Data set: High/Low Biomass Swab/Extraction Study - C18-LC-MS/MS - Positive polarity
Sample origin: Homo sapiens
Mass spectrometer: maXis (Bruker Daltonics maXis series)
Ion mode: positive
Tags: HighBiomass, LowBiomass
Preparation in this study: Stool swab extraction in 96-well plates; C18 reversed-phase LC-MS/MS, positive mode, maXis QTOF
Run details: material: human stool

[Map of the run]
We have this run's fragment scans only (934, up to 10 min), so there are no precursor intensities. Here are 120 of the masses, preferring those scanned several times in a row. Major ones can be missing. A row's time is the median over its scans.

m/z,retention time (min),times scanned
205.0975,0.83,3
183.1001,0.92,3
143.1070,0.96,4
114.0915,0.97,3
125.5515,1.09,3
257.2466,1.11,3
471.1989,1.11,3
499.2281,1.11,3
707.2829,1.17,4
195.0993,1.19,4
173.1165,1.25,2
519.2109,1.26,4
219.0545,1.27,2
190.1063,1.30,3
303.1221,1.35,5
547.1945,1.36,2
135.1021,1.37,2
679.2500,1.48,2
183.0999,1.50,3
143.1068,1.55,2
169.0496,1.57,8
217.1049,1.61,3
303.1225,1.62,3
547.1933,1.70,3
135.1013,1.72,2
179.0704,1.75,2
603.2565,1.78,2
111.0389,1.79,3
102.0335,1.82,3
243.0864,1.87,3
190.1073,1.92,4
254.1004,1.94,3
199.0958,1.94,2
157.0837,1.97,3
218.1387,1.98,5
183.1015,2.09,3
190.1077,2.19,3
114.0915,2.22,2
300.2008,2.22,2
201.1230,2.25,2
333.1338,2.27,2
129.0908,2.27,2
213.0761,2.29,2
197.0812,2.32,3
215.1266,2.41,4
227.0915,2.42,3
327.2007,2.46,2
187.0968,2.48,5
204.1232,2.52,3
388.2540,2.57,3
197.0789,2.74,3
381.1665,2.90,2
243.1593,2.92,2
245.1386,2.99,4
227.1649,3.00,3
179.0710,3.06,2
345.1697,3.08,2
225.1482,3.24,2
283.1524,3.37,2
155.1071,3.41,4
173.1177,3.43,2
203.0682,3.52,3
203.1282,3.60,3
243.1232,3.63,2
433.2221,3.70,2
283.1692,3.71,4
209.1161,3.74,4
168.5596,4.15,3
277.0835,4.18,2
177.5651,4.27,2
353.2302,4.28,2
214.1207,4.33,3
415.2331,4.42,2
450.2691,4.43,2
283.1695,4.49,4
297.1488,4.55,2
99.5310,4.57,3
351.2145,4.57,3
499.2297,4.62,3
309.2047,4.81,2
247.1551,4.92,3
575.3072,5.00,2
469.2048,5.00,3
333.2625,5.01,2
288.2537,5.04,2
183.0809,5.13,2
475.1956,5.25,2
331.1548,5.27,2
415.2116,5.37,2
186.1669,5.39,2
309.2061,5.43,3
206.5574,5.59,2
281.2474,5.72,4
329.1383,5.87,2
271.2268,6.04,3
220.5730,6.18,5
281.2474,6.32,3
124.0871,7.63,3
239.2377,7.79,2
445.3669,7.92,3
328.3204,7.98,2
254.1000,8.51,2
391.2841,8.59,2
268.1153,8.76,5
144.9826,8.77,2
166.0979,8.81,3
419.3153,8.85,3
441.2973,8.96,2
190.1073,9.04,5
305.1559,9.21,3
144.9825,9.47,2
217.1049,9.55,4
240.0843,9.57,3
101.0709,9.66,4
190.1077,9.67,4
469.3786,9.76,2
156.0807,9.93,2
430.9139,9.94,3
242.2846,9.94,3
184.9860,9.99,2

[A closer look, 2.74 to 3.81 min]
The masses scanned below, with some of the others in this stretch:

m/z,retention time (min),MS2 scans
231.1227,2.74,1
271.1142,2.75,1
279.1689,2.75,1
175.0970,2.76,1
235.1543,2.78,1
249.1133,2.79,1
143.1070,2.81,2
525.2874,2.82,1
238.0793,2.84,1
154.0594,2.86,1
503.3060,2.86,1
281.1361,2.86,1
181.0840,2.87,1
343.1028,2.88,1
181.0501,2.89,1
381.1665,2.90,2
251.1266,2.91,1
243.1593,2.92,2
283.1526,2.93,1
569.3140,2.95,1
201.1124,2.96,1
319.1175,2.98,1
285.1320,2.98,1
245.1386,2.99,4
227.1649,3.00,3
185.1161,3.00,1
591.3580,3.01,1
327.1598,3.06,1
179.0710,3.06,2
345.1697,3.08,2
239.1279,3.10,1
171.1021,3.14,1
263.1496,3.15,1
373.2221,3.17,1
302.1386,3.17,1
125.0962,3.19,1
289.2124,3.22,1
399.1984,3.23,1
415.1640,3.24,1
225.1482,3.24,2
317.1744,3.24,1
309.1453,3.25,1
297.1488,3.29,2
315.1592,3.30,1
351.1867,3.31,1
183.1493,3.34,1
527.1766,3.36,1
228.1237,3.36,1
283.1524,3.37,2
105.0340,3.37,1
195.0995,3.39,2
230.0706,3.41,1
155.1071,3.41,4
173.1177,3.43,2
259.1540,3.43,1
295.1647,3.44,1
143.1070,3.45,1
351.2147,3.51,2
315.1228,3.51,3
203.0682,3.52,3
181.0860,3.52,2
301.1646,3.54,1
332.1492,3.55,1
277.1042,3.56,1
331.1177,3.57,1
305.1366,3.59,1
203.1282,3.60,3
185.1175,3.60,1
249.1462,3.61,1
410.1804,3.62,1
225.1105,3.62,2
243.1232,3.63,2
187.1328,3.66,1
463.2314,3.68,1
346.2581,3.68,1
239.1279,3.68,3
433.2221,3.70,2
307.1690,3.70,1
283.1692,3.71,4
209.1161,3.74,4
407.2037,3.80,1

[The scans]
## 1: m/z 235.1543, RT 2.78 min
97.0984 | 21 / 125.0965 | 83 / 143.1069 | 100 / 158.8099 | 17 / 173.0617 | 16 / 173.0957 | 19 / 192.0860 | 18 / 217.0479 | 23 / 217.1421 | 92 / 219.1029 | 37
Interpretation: Best ion formula, uncertain: C11H23O5+. Some main peaks are unassigned, so the spectrum may be mixed.

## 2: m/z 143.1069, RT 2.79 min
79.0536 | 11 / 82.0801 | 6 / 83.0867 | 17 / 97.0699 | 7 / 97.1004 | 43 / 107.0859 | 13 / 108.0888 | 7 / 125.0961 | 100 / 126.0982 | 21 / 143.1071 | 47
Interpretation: C8H15O2+; most likely C8H14O2 as [M+H]+. No structure assigned. Likely class: Lactones.
Fragment ions: 143.1071 = C8H15O2+ precursor; 125.0961 = C8H13O+ loss of H2O; 107.0859 = C8H11+ loss of 2 H2O; 97.1004 = C7H13+ loss of CH2O2; 83.0867 = C6H11+ loss of C2H4O2; 79.0536 = C6H7+
Chance of each structure for C8H14O2 [M+H]+: CCCC1CCCC(=O)O1, p=11%; gamma-Octanolactone, CCCCC1CCC(=O)O1, p=11%; not listed, p=78%

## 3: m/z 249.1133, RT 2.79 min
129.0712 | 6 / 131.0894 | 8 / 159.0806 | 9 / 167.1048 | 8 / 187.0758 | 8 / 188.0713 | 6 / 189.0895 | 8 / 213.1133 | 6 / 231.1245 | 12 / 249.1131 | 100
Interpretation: Best ion formula, uncertain: C14H17O4+.

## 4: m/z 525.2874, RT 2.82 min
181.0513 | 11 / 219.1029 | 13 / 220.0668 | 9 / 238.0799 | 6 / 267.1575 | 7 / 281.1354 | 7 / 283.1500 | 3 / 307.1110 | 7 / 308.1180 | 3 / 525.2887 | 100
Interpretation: Best ion formula, uncertain: C22H46NaO12+. Another ion of the same compound would help confirm this.

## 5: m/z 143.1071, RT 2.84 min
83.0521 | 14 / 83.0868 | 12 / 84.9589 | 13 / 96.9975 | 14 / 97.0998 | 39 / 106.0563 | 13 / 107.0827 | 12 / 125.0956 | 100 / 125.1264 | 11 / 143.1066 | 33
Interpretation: Ion formula C8H15O2+; adduct and structure open.
Fragment ions: 143.1066 = C8H15O2+ precursor; 125.0956 = C8H13O+ loss of H2O; 97.0998 = C7H13+ loss of CH2O2; 83.0868 = C6H11+ loss of C2H4O2
Chance of each structure: CCCC1CCCC(=O)O1 as [M+H]+, p=5%; 3-Hydroxyoctanoic acid, CCCCCC(O)CC(=O)O as [M+H-H2O]+, p=5%; gamma-Octanolactone, CCCCC1CCC(=O)O1 as [M+H]+, p=4%; not listed, p=86%

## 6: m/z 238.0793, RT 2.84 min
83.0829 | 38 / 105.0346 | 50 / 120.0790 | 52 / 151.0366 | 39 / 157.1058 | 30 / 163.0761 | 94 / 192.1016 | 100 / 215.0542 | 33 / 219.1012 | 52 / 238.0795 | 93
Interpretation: Unknown.

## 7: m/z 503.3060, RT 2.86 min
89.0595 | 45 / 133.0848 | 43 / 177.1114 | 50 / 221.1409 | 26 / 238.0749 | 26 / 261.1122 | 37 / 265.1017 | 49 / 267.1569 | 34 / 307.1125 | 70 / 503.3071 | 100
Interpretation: Ion formula C22H47O12+; adduct and structure open. This scan alone may not settle the call. Some main peaks are unassigned, so the spectrum may be mixed.

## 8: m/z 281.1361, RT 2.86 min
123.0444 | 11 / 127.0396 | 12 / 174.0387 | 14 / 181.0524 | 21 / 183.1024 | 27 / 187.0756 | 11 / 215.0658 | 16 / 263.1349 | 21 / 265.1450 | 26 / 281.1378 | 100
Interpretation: Best ion formula, uncertain: C15H21O5+. This scan alone may not settle the call.

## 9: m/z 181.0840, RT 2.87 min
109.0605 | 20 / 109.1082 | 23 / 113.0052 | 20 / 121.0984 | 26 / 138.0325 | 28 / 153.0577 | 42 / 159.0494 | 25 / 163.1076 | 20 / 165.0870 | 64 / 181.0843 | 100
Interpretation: Best ion formula, uncertain: C8H14NaO3+.

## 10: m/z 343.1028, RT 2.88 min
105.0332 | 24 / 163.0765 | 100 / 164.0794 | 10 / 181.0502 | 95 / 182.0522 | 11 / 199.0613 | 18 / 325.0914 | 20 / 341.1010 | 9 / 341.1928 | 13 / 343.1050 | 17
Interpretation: Best ion formula, uncertain: C15H19O9+. This scan alone may not settle the call.
Fragment ions: 343.1050 = C15H19O9+ precursor; 325.0914 = C15H17O8+ loss of H2O; 199.0613 = C9H11O5+ loss of C6H8O4; 181.0502 = C9H9O4+ loss of C6H10O5; 163.0765 = C10H11O2+ loss of C5H8O7; 105.0332 = C7H5O+

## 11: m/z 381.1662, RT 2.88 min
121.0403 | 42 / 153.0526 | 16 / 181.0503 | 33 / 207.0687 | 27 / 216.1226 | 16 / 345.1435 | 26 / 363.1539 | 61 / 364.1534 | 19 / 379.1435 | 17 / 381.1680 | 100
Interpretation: Precursor loses H2O to 363.1539, 2 H2O to 345.1435.

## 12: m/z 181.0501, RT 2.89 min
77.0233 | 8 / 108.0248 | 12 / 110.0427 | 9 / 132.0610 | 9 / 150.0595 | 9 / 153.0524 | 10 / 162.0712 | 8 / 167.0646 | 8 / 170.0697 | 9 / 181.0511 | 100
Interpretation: Best ion formula, uncertain: C9H9O4+. This scan alone may not settle the call.

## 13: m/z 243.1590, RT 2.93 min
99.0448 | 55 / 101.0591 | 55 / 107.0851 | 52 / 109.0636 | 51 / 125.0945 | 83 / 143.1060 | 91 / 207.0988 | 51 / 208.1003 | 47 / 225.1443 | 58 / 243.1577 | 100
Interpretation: Best ion formula, uncertain: C13H23O4+. Some main peaks are unassigned, so the spectrum may be mixed.

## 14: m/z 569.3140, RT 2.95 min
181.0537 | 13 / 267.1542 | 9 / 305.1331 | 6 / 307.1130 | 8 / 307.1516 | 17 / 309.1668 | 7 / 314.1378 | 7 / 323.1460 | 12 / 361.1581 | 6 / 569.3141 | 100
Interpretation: Best ion formula, uncertain: C24H50NaO13+. Another ion of the same compound would help confirm this.

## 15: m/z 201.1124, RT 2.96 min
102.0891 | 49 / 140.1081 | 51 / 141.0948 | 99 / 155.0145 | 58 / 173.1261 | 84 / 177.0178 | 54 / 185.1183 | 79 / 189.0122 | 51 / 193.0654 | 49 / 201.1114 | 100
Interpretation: Ion formula C10H17O4+; adduct and structure open. This scan alone may not settle the call. Some main peaks are unassigned, so the spectrum may be mixed.

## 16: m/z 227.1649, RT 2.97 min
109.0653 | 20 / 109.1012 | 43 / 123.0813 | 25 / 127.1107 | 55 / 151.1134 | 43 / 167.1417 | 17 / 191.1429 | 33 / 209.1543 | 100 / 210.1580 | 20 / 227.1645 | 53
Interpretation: Ion formula C13H23O3+; adduct and structure open.
Fragment ions: 227.1645 = C13H23O3+ precursor; 209.1543 = C13H21O2+ loss of H2O; 191.1429 = C13H19O+ loss of 2 H2O; 167.1417 = C11H19O+ loss of C2H4O2; 151.1134 = C10H15O+ loss of C3H8O2; 127.1107 = C8H15O+ loss of C5H8O2; 123.0813 = C8H11O+ loss of C5H12O2; 109.1012 = C8H13+ loss of C5H10O3; 109.0653 = C7H9O+ loss of C6H14O2

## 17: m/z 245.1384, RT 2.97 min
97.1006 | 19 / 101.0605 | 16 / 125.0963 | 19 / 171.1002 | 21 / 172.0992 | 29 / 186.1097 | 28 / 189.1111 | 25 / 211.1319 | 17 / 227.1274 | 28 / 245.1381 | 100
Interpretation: Best ion formula, uncertain: C12H21O5+. This scan alone may not settle the call.

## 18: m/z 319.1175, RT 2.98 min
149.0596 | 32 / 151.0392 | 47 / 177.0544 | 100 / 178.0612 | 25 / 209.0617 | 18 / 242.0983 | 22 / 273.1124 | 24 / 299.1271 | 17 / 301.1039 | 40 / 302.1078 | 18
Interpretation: Best ion formula, uncertain: C17H19O6+.

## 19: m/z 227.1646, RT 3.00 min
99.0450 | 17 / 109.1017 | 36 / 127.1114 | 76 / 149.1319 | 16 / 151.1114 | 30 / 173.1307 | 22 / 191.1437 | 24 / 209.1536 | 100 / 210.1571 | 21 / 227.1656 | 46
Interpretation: Ion formula C13H23O3+; adduct and structure open.
Fragment ions: 227.1656 = C13H23O3+ precursor; 209.1536 = C13H21O2+ loss of H2O; 191.1437 = C13H19O+ loss of 2 H2O; 151.1114 = C10H15O+ loss of C3H8O2; 149.1319 = C11H17+ loss of C2H6O3; 127.1114 = C8H15O+ loss of C5H8O2; 109.1017 = C8H13+ loss of C5H10O3; 99.0450 = C5H7O2+ loss of C8H16O

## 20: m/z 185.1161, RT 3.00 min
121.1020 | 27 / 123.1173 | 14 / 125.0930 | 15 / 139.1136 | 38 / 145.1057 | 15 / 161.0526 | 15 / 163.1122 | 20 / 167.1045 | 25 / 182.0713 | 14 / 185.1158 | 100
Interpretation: Best ion formula, uncertain: C10H17O3+. Some main peaks are unassigned, so the spectrum may be mixed.

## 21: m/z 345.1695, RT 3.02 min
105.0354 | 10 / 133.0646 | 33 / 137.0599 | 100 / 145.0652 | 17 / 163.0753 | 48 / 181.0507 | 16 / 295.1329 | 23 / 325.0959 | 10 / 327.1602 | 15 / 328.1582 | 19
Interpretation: Ion formula C20H25O5+; adduct and structure open. Likely class: Dibenzylbutane lignans.
Fragment ions: 327.1602 = C20H23O4+ loss of H2O; 295.1329 = C19H19O3+; 181.0507 = C9H9O4+ loss of C11H16O; 163.0753 = C10H11O2+ loss of C10H14O3; 145.0652 = C10H9O+; 137.0599 = C8H9O2+; 133.0646 = C9H9O+

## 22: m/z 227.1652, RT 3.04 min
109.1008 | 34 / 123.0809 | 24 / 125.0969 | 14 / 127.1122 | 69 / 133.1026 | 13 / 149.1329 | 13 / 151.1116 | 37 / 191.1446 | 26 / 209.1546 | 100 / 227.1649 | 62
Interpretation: Ion formula C13H23O3+; adduct and structure open.
Fragment ions: 227.1649 = C13H23O3+ precursor; 209.1546 = C13H21O2+ loss of H2O; 191.1446 = C13H19O+ loss of 2 H2O; 151.1116 = C10H15O+ loss of C3H8O2; 149.1329 = C11H17+ loss of C2H6O3; 133.1026 = C10H13+; 127.1122 = C8H15O+ loss of C5H8O2; 125.0969 = C8H13O+ loss of C5H10O2; 123.0809 = C8H11O+ loss of C5H12O2; 109.1008 = C8H13+ loss of C5H10O3

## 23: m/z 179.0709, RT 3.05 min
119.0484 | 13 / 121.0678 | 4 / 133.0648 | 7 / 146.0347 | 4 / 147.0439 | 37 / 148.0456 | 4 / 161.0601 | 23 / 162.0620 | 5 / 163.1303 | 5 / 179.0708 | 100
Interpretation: C10H11O3+; most likely C10H10O3 as [M+H]+. No structure assigned.
Fragment ions: 179.0708 = C10H11O3+ precursor; 161.0601 = C10H9O2+ loss of H2O; 147.0439 = C9H7O2+ loss of CH4O; 133.0648 = C9H9O+ loss of CH2O2; 119.0484 = C8H7O+ loss of C2H4O2
Chance of each structure for C10H10O3 [M+H]+: 3-(3-hydroxy-4-methoxyphenyl)prop-2-enal, COc1ccc(C=CC=O)cc1O, p=11%; Coniferyl aldehyde, COc1cc(C=CC=O)ccc1O, p=9%; 5-hydroxy-3-methoxy-2,3-dihydroinden-1-one, COC1CC(=O)c2ccc(O)cc21, p=4%; not listed, p=76%

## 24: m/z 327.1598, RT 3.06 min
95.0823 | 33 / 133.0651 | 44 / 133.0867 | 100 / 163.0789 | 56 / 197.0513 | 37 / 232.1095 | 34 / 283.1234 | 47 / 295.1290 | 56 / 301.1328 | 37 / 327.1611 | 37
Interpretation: Best ion formula, uncertain: C20H23O4+. Some main peaks are unassigned, so the spectrum may be mixed.

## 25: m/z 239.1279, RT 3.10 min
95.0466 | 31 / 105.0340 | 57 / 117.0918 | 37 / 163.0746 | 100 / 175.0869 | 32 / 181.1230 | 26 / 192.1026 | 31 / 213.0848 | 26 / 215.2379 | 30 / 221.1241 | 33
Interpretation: Best ion formula, uncertain: C13H19O4+. Some main peaks are unassigned, so the spectrum may be mixed.

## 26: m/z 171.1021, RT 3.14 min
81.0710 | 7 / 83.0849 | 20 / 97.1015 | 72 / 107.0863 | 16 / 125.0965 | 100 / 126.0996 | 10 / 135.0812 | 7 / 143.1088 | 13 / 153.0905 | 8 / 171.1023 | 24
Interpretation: Ion formula C9H15O3+; adduct and structure open.
Fragment ions: 171.1023 = C9H15O3+ precursor; 153.0905 = C9H13O2+ loss of H2O; 135.0812 = C9H11O+ loss of 2 H2O; 125.0965 = C8H13O+ loss of CH2O2; 107.0863 = C8H11+ loss of CH2O2 + H2O; 97.1015 = C7H13+ loss of C2H2O3; 83.0849 = C6H11+ loss of C3H4O3; 81.0710 = C6H9+ loss of C3H6O3

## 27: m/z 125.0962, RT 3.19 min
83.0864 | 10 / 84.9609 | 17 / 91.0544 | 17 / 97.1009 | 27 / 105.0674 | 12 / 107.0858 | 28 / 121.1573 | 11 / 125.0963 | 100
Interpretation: Ion formula C8H13O+; adduct and structure open.
Fragment ions: 125.0963 = C8H13O+ precursor; 107.0858 = C8H11+ loss of H2O; 97.1009 = C7H13+ loss of CO; 91.0544 = C7H7+; 83.0864 = C6H11+ loss of C2H2O

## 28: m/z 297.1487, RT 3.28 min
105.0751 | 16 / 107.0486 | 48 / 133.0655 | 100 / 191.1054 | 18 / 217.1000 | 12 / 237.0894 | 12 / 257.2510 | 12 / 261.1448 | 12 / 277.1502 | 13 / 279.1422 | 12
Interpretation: Best ion formula, uncertain: C19H21O3+.
Fragment ions: 237.0894 = C16H13O2+ loss of C3H8O; 217.1000 = C17H13+; 191.1054 = C12H15O2+ loss of C7H6O; 133.0655 = C9H9O+ loss of C10H12O2; 107.0486 = C7H7O+ loss of C12H14O2

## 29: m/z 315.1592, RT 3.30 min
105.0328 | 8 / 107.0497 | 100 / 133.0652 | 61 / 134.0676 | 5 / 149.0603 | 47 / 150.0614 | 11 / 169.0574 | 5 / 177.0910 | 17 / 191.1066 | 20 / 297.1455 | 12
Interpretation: [M+H]+ of C19H22O4; probably Platyphyllonol, O=C(CCc1ccc(O)cc1)CC(O)CCc1ccc(O)cc1 or a near isomer. Likely class: Diarylheptanoids.
Fragment ions: 191.1066 = C12H15O2+ loss of C7H8O2; 177.0910 = C11H13O2+ loss of C8H10O2; 149.0603 = C9H9O2+ loss of C10H14O2; 133.0652 = C9H9O+ loss of C10H14O3; 107.0497 = C7H7O+; 105.0328 = C7H5O+
Chance of each structure for C19H22O4 [M+H]+: Platyphyllonol, O=C(CCc1ccc(O)cc1)CC(O)CCc1ccc(O)cc1, p=35%; not listed, p=65%

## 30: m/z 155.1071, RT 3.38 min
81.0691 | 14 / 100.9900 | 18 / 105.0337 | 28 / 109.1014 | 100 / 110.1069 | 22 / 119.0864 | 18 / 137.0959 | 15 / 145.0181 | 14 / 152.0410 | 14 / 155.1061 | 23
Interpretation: Ion formula C9H15O2+; adduct and structure open.
Fragment ions: 155.1061 = C9H15O2+ precursor; 137.0959 = C9H13O+ loss of H2O; 119.0864 = C9H11+ loss of 2 H2O; 109.1014 = C8H13+ loss of CH2O2; 81.0691 = C6H9+ loss of C3H6O2

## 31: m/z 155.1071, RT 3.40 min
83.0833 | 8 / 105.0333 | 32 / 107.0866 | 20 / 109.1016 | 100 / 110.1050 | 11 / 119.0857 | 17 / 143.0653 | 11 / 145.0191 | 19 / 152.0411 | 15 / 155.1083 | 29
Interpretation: Ion formula C9H15O2+; adduct and structure open.
Fragment ions: 155.1083 = C9H15O2+ precursor; 119.0857 = C9H11+ loss of 2 H2O; 109.1016 = C8H13+ loss of CH2O2; 107.0866 = C8H11+ loss of CH4O2

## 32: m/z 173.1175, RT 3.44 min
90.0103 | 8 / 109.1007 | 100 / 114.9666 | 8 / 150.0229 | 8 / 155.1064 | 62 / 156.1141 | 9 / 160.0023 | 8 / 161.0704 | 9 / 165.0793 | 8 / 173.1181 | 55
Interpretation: C9H17O3+; most likely C9H16O3 as [M+H]+. No structure assigned.
Fragment ions: 173.1181 = C9H17O3+ precursor; 155.1064 = C9H15O2+ loss of H2O; 109.1007 = C8H13+ loss of CH2O2 + H2O

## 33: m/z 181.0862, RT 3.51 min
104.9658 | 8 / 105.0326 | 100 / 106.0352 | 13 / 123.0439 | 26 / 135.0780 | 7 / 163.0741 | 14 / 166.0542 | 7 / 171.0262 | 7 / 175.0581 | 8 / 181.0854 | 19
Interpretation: C10H13O3+; most likely C10H12O3 as [M+H]+. No structure assigned.
Fragment ions: 181.0854 = C10H13O3+ precursor; 163.0741 = C10H11O2+ loss of H2O; 123.0439 = C7H7O2+ loss of C3H6O; 105.0326 = C7H5O+ loss of C3H8O2
Chance of each structure for C10H12O3 [M+H]+: 2-hydroxypropyl benzoate, CC(O)COC(=O)c1ccccc1, p=38%; 3-hydroxypropyl benzoate, O=C(OCCCO)c1ccccc1, p=4%; 1-hydroxypropan-2-yl benzoate, CC(CO)OC(=O)c1ccccc1, p=3%; not listed, p=55%

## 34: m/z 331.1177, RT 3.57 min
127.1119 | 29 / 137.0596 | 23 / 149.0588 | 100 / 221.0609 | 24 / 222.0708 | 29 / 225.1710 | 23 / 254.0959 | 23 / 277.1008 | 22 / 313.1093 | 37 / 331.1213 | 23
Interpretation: Best ion formula, uncertain: C18H19O6+. Some main peaks are unassigned, so the spectrum may be mixed.

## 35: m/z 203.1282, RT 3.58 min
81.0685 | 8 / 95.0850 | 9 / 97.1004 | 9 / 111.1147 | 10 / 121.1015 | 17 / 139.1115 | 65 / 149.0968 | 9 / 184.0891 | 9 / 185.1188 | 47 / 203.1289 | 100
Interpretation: C10H19O4+; most likely C10H18O4 as [M+H]+. No structure assigned. Likely class: Fatty Acyls.
Fragment ions: 203.1289 = C10H19O4+ precursor; 185.1188 = C10H17O3+ loss of H2O; 149.0968 = C10H13O+ loss of 3 H2O; 139.1115 = C9H15O+ loss of CH2O2 + H2O; 121.1015 = C9H13+; 97.1004 = C7H13+ loss of C3H6O4; 95.0850 = C7H11+ loss of C3H8O4; 81.0685 = C6H9+ loss of C4H10O4
Chance of each structure for C10H18O4 [M+H]+: Sebacic acid, O=C(O)CCCCCCCCC(=O)O, p=48%; not listed, p=52%

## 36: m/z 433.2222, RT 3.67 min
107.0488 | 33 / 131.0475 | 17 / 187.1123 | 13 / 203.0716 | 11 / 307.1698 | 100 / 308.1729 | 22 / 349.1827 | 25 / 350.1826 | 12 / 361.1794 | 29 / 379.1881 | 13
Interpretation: C24H33O7+; most likely C24H32O7 as [M+H]+. No structure assigned.
Fragment ions: 379.1881 = C24H27O4+ loss of 3 H2O; 361.1794 = C24H25O3+; 349.1827 = C23H25O3+; 307.1698 = C21H23O2+; 203.0716 = C12H11O3+; 187.1123 = C13H15O+; 107.0488 = C7H7O+

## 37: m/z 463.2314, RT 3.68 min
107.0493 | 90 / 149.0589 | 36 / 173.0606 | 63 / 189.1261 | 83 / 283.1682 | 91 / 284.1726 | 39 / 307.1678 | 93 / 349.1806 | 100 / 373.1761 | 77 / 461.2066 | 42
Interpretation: Precursor loses C6H12O6 to 283.1682.

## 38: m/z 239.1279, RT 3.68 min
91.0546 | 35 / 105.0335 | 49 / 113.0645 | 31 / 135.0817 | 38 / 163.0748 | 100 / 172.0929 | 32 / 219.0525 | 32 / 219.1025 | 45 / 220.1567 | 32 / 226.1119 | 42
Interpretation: Best ion formula, uncertain: C13H19O4+. Some main peaks are unassigned, so the spectrum may be mixed.

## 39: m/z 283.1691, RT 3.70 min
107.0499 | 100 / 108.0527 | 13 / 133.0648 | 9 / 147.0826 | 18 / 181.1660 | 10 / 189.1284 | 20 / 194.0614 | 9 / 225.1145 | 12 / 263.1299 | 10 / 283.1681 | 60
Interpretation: Best ion formula, uncertain: C19H23O2+.
Fragment ions: 283.1681 = C19H23O2+ precursor; 189.1284 = C13H17O+ loss of C6H6O; 133.0648 = C9H9O+ loss of C10H14O; 107.0499 = C7H7O+ loss of C12H16O

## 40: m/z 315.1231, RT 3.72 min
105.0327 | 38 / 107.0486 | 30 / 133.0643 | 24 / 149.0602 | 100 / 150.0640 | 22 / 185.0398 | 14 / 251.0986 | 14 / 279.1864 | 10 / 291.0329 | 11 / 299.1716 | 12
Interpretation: C18H19O5+; most likely C18H18O5 as [M+H]+. No structure assigned.
Fragment ions: 149.0602 = C9H9O2+ loss of C9H10O3; 133.0643 = C9H9O+ loss of C9H10O4; 107.0486 = C7H7O+; 105.0327 = C7H5O+
Chance of each structure for C18H18O5 [M+H]+: Diethylene glycol dibenzoate, O=C(OCCOCCOC(=O)c1ccccc1)c1ccccc1, p=43%; 2,2'-[Oxybis(2,1-ethanediyloxy)]dibenzaldehyde, O=Cc1ccccc1OCCOCCOc1ccccc1C=O, p=6%; not listed, p=51%

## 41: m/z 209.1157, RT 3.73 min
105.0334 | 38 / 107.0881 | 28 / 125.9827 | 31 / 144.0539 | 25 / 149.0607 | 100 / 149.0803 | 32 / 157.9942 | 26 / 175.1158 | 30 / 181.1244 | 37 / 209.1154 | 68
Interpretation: Ion formula C12H17O3+; adduct and structure open. This scan alone may not settle the call. Some main peaks are unassigned, so the spectrum may be mixed.

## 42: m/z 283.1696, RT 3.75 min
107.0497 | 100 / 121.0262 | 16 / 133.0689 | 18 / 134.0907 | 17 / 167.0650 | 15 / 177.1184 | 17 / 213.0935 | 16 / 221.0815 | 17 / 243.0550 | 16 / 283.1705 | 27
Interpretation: Best ion formula, uncertain: C19H23O2+. Some main peaks are unassigned, so the spectrum may be mixed.

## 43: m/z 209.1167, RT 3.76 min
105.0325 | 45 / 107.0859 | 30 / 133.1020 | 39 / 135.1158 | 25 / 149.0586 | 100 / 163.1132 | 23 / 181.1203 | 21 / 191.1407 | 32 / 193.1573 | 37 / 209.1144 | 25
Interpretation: Ion formula C12H17O3+; adduct and structure open.
Fragment ions: 163.1132 = C11H15O+ loss of CH2O2; 149.0586 = C9H9O2+ loss of C3H8O; 135.1158 = C10H15+ loss of C2H2O3; 133.1020 = C10H13+ loss of C2H4O3; 107.0859 = C8H11+ loss of C4H6O3; 105.0325 = C7H5O+ loss of C5H12O2

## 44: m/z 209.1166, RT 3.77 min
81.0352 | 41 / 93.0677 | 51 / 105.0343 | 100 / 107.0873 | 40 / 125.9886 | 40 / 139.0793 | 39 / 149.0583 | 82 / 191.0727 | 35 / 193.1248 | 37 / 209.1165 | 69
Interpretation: Best ion formula, uncertain: C12H17O3+. Some main peaks are unassigned, so the spectrum may be mixed.

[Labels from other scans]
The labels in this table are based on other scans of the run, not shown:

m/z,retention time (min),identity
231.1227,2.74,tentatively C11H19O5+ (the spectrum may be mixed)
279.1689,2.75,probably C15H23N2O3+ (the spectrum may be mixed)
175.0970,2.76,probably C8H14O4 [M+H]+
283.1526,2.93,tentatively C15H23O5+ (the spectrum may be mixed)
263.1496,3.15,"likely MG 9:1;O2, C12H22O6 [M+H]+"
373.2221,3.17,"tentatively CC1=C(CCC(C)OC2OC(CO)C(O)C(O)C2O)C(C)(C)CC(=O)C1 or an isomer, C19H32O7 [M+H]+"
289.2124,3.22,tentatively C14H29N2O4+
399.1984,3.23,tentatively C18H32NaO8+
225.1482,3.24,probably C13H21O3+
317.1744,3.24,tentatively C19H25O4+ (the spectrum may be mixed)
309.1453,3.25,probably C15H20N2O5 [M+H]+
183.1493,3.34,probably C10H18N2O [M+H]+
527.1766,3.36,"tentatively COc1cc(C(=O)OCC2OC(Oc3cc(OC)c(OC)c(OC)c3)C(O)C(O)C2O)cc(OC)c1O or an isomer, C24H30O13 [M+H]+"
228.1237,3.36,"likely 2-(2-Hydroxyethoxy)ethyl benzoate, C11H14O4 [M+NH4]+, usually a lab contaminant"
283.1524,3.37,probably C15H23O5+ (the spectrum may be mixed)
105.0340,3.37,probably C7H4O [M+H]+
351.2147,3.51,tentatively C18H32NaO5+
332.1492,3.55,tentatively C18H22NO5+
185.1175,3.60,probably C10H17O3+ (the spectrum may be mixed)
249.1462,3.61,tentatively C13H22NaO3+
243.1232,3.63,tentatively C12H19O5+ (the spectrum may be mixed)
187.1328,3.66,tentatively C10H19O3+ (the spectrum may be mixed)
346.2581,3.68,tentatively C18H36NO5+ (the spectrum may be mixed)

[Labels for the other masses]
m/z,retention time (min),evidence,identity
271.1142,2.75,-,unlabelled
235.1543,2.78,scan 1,tentatively C11H23O5+ (the spectrum may be mixed)
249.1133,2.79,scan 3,tentatively C14H17O4+
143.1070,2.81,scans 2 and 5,probably C8H14O2 [M+H]+
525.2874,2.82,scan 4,tentatively C22H46NaO12+
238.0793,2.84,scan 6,unlabelled
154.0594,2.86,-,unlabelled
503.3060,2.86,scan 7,probably C22H47O12+ (the spectrum may be mixed)
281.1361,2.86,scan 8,tentatively C15H21O5+
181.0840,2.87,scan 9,tentatively C8H14NaO3+
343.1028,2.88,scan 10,tentatively C15H19O9+
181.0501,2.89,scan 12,tentatively C9H9O4+
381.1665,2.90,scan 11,unlabelled
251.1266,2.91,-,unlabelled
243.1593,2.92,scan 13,tentatively C13H23O4+ (the spectrum may be mixed)
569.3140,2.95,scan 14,tentatively C24H50NaO13+
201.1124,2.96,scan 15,probably C10H17O4+ (the spectrum may be mixed)
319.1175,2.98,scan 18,tentatively C17H19O6+
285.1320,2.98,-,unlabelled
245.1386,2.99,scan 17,tentatively C12H21O5+
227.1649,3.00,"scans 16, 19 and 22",C13H23O3+
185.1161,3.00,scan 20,tentatively C10H17O3+ (the spectrum may be mixed)
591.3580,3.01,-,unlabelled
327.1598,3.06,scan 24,tentatively C20H23O4+ (the spectrum may be mixed)
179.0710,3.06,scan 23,probably C10H10O3 [M+H]+
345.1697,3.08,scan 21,C20H25O5+
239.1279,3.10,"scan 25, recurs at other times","tentatively C13H19O4+ (the spectrum may be mixed) (perhaps background, or a peak's tail)"
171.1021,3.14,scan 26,C9H15O3+
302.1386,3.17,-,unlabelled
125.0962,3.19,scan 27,C8H13O+
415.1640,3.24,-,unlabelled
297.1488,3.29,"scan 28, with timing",probably [M+H-H2O]+ of the molecule that gives 315.1592 (likely Platyphyllonol or an isomer)
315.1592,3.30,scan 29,"likely Platyphyllonol or an isomer, C19H22O4 [M+H]+"
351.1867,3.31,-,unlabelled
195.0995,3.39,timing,probably [M+Na]+ of the molecule that gives 173.1177 (C9H16O3)
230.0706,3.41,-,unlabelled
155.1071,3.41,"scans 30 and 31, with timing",probably [M+H-H2O]+ of the molecule that gives 173.1177 (C9H16O3)
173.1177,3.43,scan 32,probably C9H16O3 [M+H]+
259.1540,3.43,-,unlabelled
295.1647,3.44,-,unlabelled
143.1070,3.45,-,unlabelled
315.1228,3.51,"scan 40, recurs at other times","probably C18H18O5 [M+H]+ (perhaps background, or a peak's tail)"
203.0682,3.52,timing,probably [M+Na]+ of the molecule that gives 181.0860 (C10H12O3)
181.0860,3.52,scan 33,probably C10H12O3 [M+H]+
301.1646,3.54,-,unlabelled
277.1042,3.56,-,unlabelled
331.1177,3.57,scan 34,tentatively C18H19O6+ (the spectrum may be mixed)
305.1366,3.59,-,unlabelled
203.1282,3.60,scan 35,probably C10H18O4 [M+H]+
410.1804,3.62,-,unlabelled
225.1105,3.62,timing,probably [M+Na]+ of the molecule that gives 203.1282 (C10H18O4)
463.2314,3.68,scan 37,unlabelled
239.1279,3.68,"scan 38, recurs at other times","tentatively C13H19O4+ (the spectrum may be mixed) (perhaps background, or a peak's tail)"
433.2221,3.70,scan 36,probably C24H32O7 [M+H]+
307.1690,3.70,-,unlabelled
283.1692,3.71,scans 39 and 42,tentatively C19H23O2+
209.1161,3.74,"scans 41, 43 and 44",probably C12H17O3+ (the spectrum may be mixed)
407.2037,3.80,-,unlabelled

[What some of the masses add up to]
- At 3.30 min, 2 masses probably come from one molecule, likely Platyphyllonol or an isomer (C19H22O4): 315.1592 [M+H]+ and 297.1488 [M+H-H2O]+.
- At 3.43 min, 3 masses probably come from one molecule, C9H16O3: 173.1177 [M+H]+, 195.0995 [M+Na]+ and 155.1071 [M+H-H2O]+.
- At 3.52 min, 2 masses probably come from one molecule, C10H12O3: 181.0860 [M+H]+ and 203.0682 [M+Na]+.
- At 3.60 min, 2 masses probably come from one molecule, C10H18O4: 203.1282 [M+H]+ and 225.1105 [M+Na]+.